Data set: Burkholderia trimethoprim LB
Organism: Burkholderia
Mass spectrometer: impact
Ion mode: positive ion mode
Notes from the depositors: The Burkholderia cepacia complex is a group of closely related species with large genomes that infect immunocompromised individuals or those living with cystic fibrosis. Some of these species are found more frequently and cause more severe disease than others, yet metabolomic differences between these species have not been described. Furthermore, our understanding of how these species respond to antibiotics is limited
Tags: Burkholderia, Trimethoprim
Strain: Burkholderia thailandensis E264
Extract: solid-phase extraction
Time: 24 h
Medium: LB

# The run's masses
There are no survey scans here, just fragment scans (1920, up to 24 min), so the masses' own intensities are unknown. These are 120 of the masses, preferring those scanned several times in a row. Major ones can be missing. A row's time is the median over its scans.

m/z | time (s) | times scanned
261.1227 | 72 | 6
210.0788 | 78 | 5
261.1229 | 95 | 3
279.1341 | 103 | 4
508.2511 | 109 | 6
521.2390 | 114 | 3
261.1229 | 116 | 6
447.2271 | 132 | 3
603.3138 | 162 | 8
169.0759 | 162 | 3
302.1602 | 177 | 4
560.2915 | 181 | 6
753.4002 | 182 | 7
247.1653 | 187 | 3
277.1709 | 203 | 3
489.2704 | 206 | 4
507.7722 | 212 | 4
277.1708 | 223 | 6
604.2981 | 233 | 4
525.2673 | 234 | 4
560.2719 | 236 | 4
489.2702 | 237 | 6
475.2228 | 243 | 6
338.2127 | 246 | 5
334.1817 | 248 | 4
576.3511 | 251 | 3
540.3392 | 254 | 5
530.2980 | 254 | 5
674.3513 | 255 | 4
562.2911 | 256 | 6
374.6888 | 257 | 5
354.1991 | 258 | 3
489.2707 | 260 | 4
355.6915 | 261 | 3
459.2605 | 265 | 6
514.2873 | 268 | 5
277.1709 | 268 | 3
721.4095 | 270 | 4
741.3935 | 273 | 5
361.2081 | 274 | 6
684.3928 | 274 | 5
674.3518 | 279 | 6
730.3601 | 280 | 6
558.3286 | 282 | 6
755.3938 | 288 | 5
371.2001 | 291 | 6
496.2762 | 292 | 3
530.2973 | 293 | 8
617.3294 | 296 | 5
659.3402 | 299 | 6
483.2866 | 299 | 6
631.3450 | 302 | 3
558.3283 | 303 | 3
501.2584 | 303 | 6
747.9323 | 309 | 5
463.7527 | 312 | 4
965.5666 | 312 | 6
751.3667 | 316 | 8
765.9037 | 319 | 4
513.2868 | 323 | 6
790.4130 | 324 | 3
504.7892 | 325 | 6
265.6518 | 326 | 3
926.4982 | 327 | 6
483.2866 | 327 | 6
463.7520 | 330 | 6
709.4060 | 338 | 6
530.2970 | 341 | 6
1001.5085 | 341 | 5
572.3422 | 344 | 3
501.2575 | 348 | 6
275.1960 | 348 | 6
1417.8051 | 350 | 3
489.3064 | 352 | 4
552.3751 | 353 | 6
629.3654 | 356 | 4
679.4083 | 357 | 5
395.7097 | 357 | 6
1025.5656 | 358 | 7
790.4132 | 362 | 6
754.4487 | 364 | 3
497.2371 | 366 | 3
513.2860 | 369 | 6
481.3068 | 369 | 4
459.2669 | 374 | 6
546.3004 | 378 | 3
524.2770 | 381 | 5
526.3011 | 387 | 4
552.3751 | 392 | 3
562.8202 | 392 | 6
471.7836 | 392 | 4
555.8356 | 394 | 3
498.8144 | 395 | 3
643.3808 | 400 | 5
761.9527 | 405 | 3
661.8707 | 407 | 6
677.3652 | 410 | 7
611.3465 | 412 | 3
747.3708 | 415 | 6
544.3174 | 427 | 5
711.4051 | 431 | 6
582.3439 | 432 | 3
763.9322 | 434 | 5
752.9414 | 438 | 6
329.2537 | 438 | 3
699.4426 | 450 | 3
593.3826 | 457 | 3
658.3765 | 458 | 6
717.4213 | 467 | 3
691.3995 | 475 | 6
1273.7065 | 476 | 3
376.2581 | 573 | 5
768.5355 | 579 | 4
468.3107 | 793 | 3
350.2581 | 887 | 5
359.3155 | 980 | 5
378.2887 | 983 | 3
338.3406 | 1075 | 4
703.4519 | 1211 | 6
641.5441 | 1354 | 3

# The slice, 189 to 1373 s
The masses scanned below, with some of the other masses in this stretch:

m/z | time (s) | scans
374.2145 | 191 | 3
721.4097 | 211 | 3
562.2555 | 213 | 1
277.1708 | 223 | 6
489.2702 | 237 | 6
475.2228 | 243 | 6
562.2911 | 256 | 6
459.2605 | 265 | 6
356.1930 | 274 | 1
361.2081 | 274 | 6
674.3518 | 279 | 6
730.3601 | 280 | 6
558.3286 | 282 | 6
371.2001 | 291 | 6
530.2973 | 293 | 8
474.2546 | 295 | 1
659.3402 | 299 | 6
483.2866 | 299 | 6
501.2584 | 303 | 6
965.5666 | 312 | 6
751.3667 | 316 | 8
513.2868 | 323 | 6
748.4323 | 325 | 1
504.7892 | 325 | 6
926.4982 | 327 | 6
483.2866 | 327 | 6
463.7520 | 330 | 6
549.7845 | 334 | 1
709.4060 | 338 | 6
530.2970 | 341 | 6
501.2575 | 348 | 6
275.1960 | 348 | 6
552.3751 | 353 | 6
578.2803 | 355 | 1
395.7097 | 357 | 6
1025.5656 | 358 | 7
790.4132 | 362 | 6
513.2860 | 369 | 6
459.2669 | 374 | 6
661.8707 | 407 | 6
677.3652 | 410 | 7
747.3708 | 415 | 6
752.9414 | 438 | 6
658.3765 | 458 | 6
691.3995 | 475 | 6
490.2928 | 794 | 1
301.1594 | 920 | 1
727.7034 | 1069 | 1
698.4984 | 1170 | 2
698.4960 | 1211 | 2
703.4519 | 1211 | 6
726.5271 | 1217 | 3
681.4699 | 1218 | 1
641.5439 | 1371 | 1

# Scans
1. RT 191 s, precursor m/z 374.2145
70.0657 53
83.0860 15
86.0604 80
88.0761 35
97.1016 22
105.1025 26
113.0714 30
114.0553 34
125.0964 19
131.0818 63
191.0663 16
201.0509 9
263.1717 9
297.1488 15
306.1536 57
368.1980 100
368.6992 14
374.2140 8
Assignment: Losses from the precursor: C5H8 to 306.1536. Low-mass fragments fit 125.0964 C8H13O+, 114.0553 C5H8NO2+, 113.0714 C5H9N2O+, 105.1025 C4H13N2O+, 97.1016 C7H13+, 88.0761 C4H10NO+, 86.0604 C4H8NO+, 83.0860 C6H11+, 70.0657 C4H8N+.

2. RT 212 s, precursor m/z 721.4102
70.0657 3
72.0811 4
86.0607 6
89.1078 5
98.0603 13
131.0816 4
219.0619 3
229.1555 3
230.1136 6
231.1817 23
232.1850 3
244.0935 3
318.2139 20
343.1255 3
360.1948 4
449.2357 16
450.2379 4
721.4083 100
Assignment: Low-mass fragments fit 98.0603 C5H8NO+, 89.1078 C4H13N2+, 86.0607 C4H8NO+, 72.0811 C4H10N+, 70.0657 C4H8N+.

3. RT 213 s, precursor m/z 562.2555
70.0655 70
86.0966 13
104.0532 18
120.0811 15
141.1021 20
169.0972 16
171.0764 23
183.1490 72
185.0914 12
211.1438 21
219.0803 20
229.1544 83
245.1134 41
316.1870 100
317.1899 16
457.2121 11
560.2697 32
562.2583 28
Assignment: Likely formula C23H39N5O9S ([M+H]+, ion C23H40N5O9S+). A better scan would help confirm this. (p = 0.83).
Fragment ions: m/z 70.0655 C4H8N+; m/z 86.0966 C5H12N+; m/z 104.0532 C4H10NS+; m/z 141.1021 C7H13N2O+; m/z 169.0972 C8H13N2O2+; m/z 171.0764 C7H11N2O3+; m/z 185.0914 C8H13N2O3+; m/z 245.1134 C10H17N2O5+; m/z 316.1870 C14H26N3O5+; m/z 457.2121 C20H33N4O6S+ loss of C3H7NO3; m/z 562.2583 precursor

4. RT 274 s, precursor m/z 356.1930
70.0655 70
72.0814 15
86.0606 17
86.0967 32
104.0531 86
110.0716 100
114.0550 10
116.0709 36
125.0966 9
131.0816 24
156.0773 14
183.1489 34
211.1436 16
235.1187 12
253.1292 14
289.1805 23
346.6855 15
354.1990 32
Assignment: Ion formula probably C15H26N5O5+. (p = 0.53).
Fragment ions: m/z 70.0655 C4H8N+; m/z 72.0814 C4H10N+; m/z 86.0606 C4H8NO+; m/z 86.0967 C5H12N+; m/z 110.0716 C5H8N3+; m/z 114.0550 C5H8NO2+; m/z 116.0709 C5H10NO2+; m/z 125.0966 C8H13O+; m/z 131.0816 C5H11N2O2+; m/z 156.0773 C6H10N3O2+; m/z 235.1187 C11H15N4O2+ loss of C4H11NO3; m/z 253.1292 C11H17N4O3+ loss of C4H9NO2
Possible structures for C15H25N5O5 [M+H]+ (probability): CC(C)CC(N)C(=O)NC(Cc1cnc[nH]1)C(=O)NC(CO)C(=O)O, p=0.05; CCC(C)C(NC(=O)C(N)Cc1cnc[nH]1)C(=O)NC(CO)C(=O)O, p=0.04; CC(C)CC(NC(=O)C(CO)NC(=O)C(N)Cc1cnc[nH]1)C(=O)O, p=0.03; none of these, p=0.88

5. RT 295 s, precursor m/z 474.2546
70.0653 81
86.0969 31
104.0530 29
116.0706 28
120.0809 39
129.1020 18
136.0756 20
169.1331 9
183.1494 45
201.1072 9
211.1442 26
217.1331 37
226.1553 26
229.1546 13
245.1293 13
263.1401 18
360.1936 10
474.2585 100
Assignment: Low-mass fragments fit 116.0706 C5H10NO2+, 86.0969 C5H12N+, 70.0653 C4H8N+.

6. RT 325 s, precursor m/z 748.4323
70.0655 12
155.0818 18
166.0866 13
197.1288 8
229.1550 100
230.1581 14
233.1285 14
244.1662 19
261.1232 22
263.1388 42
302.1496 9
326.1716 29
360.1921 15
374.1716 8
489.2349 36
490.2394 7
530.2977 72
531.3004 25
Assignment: Low-mass fragments fit 70.0655 C4H8N+.

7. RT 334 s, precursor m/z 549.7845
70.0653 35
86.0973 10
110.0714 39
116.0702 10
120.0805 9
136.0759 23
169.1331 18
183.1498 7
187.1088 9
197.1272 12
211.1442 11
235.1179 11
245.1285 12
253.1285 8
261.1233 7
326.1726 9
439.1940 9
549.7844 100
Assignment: Low-mass fragments fit 136.0759 C8H10NO+, 116.0702 C5H10NO2+, 86.0973 C5H12N+, 70.0653 C4H8N+.

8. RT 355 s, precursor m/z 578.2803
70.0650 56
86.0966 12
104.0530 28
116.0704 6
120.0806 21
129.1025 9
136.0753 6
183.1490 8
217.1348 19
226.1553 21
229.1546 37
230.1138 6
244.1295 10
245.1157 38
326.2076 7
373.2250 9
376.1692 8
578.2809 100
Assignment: Low-mass fragments fit 129.1025 C6H13N2O+, 116.0704 C5H10NO2+, 86.0966 C5H12N+, 70.0650 C4H8N+.

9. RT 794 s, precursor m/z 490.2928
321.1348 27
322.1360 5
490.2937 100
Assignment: Likely formula C29H41NO4 ([M+Na]+, ion C29H41NNaO4+). (p = 0.85). Likely class: Prenol lipids. Another ion of the same compound would help confirm this.
Fragment ions: m/z 321.1348 C18H20NNaO3+•; m/z 490.2937 precursor

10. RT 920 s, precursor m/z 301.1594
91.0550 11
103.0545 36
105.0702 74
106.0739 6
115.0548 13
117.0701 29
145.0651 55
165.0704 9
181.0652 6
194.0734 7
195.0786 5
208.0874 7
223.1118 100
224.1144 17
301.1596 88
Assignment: Ion formula probably C22H21O+. (p = 0.84).
Fragment ions: m/z 91.0550 C7H7+; m/z 103.0545 C8H7+ loss of C14H14O; m/z 105.0702 C8H9+ loss of C14H12O; m/z 115.0548 C9H7+ loss of C13H14O; m/z 117.0701 C9H9+ loss of C13H12O; m/z 145.0651 C10H9O+ loss of C12H12; m/z 165.0704 C13H9+ loss of C9H12O; m/z 181.0652 C13H9O+ loss of C9H12; m/z 223.1118 C16H15O+ loss of C6H6; m/z 301.1596 precursor

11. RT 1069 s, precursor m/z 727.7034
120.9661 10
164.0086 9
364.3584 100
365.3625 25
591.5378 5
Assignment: Tentative formulas, best first: C48H91N2O2+, score 0.13.

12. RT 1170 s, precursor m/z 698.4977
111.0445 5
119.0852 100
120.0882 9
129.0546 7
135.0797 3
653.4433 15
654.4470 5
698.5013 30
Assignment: Ion formula probably C42H68NO7+. A better scan would help confirm this. (p = 0.67).
Fragment ions: m/z 111.0445 C6H7O2+; m/z 119.0852 C9H11+; m/z 129.0546 C6H9O3+; m/z 653.4433 C40H61O7+ loss of C2H7N; m/z 698.5013 precursor
Possible structures for C42H64O7 [M+NH4]+ (probability): CCCCCCCCCCCCCCCCCC(=O)OCC(O)C1OC(c2ccc(C)c(C)c2)OC2COC(c3ccc(C)c(C)c3)OC21, p=0.21; none of these, p=0.79

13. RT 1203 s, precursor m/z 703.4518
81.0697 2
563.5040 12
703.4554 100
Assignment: Ion formula probably C42H64NaO7+. A better scan would help confirm this.

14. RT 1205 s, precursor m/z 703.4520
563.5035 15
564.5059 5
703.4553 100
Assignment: Ion formula probably C42H64NaO7+. A better scan would help confirm this.

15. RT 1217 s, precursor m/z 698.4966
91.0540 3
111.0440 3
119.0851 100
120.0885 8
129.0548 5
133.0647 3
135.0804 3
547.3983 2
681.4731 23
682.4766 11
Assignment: Likely formula C42H64O7 ([M+NH4]+, ion C42H68NO7+). (p = 0.72).
Fragment ions: m/z 119.0851 C9H11+; m/z 129.0548 C6H9O3+; m/z 681.4731 C42H65O7+ loss of NH3
Possible structures for C42H64O7 [M+NH4]+ (probability): CCCCCCCCCCCCCCCCCC(=O)OCC(O)C1OC(c2ccc(C)c(C)c2)OC2COC(c3ccc(C)c(C)c3)OC21, p=0.33; none of these, p=0.67

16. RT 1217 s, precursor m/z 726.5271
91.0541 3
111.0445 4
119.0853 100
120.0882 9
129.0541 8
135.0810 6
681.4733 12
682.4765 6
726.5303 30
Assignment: Losses from the precursor: C2H7N to 681.4733. Low-mass fragments fit 135.0810 C9H11O+, 119.0853 C9H11+.

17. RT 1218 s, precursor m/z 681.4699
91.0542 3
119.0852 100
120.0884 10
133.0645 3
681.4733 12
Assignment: Ion formula probably C42H65O7+. Another ion of the same compound would help confirm this. (p = 0.71).
Fragment ions: m/z 119.0852 C9H11+; m/z 681.4733 precursor

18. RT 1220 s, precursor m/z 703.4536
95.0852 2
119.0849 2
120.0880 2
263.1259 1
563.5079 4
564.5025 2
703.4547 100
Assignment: Comes out with scan 15, and together they fit one molecule, C42H64O7, as [M+NH4]+ there and [M+Na]+ here. So this ion is probably C42H64NaO7+.

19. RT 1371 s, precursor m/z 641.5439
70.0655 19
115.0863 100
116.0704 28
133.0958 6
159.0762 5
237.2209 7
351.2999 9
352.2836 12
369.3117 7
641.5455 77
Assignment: Likely formula C37H72N2O6 ([M+H]+, ion C37H73N2O6+). (p = 0.84). Likely class: Carboxylic acids and derivatives.
Fragment ions: m/z 70.0655 C4H8N+; m/z 115.0863 C5H11N2O+; m/z 116.0704 C5H10NO2+; m/z 159.0762 C6H11N2O3+; m/z 237.2209 C16H29O+; m/z 351.2999 C21H39N2O2+; m/z 352.2836 C21H38NO3+; m/z 369.3117 C21H41N2O3+; m/z 641.5455 precursor

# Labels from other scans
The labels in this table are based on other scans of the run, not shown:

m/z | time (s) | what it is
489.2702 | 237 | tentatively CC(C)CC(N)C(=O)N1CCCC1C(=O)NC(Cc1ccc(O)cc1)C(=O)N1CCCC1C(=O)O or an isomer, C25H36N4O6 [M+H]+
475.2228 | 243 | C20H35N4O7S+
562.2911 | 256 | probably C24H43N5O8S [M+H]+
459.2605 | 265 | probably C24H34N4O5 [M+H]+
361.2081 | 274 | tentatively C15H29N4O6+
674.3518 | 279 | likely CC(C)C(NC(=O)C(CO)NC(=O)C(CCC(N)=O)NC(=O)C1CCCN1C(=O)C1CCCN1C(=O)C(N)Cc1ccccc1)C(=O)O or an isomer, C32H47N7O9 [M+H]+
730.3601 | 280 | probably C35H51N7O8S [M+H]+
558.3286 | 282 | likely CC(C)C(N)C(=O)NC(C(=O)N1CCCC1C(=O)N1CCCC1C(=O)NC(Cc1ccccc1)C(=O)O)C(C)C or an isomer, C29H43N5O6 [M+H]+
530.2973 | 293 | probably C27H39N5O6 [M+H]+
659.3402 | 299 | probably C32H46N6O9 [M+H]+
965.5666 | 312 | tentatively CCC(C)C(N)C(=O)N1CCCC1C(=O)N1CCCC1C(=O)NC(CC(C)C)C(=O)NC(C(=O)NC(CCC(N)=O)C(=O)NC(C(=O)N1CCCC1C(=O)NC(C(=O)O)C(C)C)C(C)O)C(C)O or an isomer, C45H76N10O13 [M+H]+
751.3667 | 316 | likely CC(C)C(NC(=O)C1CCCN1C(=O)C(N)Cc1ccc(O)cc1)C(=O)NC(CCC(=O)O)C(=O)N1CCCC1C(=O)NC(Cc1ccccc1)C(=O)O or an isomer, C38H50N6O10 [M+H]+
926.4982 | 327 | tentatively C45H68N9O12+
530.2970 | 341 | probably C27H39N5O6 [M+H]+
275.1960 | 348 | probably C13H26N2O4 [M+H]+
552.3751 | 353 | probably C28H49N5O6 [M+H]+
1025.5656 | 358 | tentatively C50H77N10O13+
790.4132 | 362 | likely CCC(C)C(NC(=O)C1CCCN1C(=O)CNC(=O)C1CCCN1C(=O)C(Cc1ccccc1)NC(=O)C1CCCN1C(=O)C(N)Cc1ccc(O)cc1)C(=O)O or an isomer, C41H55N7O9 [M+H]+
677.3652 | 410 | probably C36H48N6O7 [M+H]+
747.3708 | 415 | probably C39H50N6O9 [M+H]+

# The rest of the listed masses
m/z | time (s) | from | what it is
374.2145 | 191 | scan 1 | not assigned
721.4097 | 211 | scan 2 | not assigned
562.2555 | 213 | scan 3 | probably C23H39N5O9S [M+H]+
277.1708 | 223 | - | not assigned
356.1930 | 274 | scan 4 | tentatively C15H26N5O5+
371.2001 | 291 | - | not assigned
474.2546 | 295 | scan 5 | not assigned
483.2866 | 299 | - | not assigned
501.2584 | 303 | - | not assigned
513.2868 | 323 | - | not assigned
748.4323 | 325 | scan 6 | not assigned
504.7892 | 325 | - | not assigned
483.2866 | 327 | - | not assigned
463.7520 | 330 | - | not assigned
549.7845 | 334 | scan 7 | not assigned
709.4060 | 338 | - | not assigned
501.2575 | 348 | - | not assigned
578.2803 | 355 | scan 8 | not assigned
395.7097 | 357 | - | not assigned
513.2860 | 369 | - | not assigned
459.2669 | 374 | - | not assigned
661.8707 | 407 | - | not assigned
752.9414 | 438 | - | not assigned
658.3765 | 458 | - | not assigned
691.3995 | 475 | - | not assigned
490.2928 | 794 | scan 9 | probably C29H41NO4 [M+Na]+
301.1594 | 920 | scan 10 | tentatively C22H21O+
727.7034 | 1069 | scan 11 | not assigned
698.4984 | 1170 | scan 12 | tentatively C42H68NO7+
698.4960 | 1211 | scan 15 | probably C42H64O7 [M+NH4]+
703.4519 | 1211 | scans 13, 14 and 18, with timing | probably [M+Na]+ of the molecule that gives 698.4960 (C42H64O7)
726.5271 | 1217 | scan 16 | not assigned
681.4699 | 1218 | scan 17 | tentatively C42H65O7+
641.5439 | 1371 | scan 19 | probably C37H72N2O6 [M+H]+

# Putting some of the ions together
- At 1211 s, 2 masses probably come from one molecule, C42H64O7: 698.4960 [M+NH4]+ and 703.4519 [M+Na]+.